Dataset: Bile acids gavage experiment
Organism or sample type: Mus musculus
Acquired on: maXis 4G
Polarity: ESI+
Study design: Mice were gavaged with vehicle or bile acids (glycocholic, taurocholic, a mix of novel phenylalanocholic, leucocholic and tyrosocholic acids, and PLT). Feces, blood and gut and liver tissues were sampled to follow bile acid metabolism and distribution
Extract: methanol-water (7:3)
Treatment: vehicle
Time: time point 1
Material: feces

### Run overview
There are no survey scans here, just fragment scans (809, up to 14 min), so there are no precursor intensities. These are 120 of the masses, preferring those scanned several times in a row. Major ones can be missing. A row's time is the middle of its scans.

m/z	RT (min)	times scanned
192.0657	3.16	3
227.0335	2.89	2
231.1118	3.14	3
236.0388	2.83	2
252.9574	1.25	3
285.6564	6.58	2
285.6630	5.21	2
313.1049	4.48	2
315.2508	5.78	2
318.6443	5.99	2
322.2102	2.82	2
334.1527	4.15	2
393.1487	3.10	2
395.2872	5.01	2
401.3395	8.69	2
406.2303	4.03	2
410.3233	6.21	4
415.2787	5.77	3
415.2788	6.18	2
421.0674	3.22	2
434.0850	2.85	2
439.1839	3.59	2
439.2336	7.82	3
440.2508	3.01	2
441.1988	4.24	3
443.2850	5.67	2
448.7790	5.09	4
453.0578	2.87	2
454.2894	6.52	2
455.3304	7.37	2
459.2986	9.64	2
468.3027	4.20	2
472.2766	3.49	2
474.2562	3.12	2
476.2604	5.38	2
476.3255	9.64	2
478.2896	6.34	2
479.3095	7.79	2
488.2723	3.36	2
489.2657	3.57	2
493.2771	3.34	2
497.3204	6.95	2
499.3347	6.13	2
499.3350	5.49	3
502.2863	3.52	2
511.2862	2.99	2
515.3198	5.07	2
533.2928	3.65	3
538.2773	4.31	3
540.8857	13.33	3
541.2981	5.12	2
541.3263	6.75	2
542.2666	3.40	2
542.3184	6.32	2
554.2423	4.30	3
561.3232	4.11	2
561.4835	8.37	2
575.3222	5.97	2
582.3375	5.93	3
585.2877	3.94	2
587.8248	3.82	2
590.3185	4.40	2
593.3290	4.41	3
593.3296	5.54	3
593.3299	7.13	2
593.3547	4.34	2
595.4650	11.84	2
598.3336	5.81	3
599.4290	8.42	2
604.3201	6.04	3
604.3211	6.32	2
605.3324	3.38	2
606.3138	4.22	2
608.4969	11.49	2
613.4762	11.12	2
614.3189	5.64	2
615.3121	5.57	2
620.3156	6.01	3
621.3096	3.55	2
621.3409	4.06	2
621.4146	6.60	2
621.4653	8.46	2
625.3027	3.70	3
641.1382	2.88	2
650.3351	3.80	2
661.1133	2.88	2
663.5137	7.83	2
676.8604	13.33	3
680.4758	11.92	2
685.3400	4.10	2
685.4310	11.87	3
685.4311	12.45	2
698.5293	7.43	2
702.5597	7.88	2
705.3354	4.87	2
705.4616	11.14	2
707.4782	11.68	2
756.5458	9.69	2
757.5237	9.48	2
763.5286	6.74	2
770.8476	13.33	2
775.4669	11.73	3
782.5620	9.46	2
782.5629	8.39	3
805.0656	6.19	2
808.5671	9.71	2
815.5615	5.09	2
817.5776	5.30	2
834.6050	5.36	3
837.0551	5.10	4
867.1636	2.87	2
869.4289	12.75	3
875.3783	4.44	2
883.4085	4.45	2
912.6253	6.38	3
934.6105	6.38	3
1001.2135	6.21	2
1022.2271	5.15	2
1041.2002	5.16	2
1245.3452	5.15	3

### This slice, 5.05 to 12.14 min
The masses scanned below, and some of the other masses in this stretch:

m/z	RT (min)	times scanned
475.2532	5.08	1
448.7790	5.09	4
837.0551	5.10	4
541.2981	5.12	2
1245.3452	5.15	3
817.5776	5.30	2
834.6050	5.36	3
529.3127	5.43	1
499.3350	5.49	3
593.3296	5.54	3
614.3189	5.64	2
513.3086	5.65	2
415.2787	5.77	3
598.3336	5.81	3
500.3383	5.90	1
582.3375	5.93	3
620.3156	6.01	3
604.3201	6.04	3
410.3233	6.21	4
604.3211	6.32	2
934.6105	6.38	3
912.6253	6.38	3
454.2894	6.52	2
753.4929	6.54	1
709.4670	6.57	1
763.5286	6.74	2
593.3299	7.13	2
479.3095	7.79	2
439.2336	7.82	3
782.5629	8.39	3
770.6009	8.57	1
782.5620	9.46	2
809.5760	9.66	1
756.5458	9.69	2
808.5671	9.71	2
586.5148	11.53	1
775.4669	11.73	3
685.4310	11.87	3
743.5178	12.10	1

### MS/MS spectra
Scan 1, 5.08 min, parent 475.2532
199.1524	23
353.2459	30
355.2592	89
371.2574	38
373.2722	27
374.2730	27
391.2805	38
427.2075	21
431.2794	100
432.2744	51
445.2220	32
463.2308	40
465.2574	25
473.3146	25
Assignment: Unassigned.

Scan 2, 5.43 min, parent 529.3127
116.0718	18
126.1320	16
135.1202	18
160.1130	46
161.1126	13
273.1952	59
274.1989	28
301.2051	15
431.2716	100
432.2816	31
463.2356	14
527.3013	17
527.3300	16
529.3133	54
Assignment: Fragments with one fitting formula: 160.1130 C11H14N+, 116.0718 C5H10NO2+.

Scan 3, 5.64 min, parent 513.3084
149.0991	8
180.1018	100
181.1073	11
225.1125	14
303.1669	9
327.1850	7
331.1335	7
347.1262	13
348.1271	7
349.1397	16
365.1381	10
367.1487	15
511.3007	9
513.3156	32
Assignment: Ion formula probably C33H41N2O3+. Estimated probability 0.56.
Peaks:
  180.1018: C10H14NO2+
  327.1850: C23H23N2+ loss of C10H18O3
  331.1335: C22H19O3+ loss of C11H22N2
  513.3156: C33H41N2O3+ (precursor)

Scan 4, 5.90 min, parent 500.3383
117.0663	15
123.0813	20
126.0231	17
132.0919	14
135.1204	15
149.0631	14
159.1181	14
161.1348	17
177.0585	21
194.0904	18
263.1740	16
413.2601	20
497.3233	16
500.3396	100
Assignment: Ion formula probably C27H50NO5S+.

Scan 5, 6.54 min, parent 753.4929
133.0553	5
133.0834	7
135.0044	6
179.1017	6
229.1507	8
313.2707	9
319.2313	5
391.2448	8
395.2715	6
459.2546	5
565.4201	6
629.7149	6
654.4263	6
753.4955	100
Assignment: Ion formula probably C36H74NaO14+. Another ion of the same compound would help confirm this.

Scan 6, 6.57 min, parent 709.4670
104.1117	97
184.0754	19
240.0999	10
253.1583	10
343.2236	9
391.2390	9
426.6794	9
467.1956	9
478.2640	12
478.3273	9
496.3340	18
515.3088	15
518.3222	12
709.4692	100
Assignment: Composition C34H70NaO13+; not identified further. Another ion of the same compound would help confirm this.

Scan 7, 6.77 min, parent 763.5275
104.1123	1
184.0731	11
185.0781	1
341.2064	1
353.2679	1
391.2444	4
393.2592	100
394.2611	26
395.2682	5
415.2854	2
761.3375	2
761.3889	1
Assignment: Ion formula probably C42H76NaO10+. Estimated probability 0.56.

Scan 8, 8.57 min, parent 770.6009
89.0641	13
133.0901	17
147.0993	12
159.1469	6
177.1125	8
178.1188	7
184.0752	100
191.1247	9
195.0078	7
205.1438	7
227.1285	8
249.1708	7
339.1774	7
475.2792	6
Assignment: Probably PC O-36:3, C44H84NO7P, as [M+H]+. Estimated probability 0.74.
Peaks:
  184.0752: C12H10NO+
  205.1438: C10H21O4+
  227.1285: C12H19O4+
  475.2792: C24H44O7P+

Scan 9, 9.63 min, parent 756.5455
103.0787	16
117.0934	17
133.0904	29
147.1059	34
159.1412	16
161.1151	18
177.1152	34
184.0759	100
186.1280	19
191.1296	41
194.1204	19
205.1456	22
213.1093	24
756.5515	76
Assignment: Tentatively the lipid PC 34:3 (C42H78NO8P, [M+H]+). This scan alone may not settle the call. Estimated probability 0.62.
Peaks:
  177.1152: C11H15NO+•
  184.0759: C12H10NO+
  186.1280: C13H16N+
  191.1296: C9H19O4+
  205.1456: C13H19NO+•
  756.5515: C42H79NO8P+ (precursor)

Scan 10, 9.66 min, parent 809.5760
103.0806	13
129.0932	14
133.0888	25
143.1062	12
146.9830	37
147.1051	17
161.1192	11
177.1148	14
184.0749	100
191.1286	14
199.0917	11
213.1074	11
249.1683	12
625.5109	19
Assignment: Ion formula probably C45H82N2O8P+.
Peaks:
  143.1062: C8H15O2+
  191.1286: C9H19O4+
  249.1683: C12H25O5+

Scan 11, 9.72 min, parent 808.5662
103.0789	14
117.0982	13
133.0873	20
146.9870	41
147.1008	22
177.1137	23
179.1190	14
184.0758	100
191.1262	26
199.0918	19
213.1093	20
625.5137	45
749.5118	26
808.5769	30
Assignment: Ion formula probably C42H83NO11P+. Estimated probability 0.64.
Peaks:
  147.1008: C7H15O3+
  184.0758: C12H10NO+
  808.5769: C42H83NO11P+ (precursor)
Ranked candidates:
  CCCCCCCCCCCCCCCC(=O)OCC(COP(=O)([O-])OCC[N+](C)(C)C)OC(=O)CCCCCCCC1OOC(CCCCCCCC)O1 as [M+H]+ (42%)
  CCCCCCCCCCCCCCCC(=O)OCC(COP(=O)(O)OCC[N+](C)(C)C)OC(=O)CCCCCCCC1OOOC1CCCCCCCC as [M]+ (5%)
  not listed (53%)

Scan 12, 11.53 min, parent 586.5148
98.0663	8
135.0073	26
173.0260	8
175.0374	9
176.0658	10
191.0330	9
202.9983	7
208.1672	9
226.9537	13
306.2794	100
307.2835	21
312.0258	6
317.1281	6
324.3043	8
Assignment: Ion formula probably C38H68NO3+. Estimated probability 0.50.
Peaks:
  306.2794: C20H36NO+

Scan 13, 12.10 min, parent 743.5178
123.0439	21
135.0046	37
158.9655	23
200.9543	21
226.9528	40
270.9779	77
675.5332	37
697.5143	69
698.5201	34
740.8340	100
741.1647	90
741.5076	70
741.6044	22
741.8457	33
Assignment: Mass differences fit CH2O2 to 697.5143.

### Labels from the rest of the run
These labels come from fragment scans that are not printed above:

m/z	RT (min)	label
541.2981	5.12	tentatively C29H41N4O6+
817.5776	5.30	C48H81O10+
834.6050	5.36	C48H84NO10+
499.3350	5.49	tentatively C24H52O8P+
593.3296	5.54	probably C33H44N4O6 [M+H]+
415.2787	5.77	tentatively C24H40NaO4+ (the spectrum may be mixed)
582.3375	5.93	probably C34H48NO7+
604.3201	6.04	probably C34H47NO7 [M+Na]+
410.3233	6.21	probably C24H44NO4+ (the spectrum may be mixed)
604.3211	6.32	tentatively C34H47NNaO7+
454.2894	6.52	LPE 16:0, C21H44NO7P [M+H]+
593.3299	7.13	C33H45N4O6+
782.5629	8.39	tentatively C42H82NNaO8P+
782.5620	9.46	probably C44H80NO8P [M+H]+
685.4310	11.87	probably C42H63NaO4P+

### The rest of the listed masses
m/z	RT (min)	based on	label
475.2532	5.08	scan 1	unknown
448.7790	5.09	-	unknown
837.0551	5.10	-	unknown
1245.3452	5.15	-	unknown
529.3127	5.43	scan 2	unknown
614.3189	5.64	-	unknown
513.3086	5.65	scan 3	tentatively C33H41N2O3+
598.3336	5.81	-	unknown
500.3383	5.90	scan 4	tentatively C27H50NO5S+
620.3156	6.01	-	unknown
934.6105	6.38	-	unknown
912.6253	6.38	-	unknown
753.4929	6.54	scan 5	tentatively C36H74NaO14+
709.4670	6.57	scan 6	probably C34H70NaO13+
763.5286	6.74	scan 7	tentatively C42H76NaO10+
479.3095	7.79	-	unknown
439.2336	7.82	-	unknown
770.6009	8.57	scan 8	likely PC O-36:3, C44H84NO7P [M+H]+
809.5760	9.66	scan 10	tentatively C45H82N2O8P+
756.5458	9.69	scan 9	tentatively PC 34:3, C42H78NO8P [M+H]+
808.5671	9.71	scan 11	tentatively C42H83NO11P+
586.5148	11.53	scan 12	tentatively C38H68NO3+
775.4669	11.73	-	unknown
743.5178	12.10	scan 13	unknown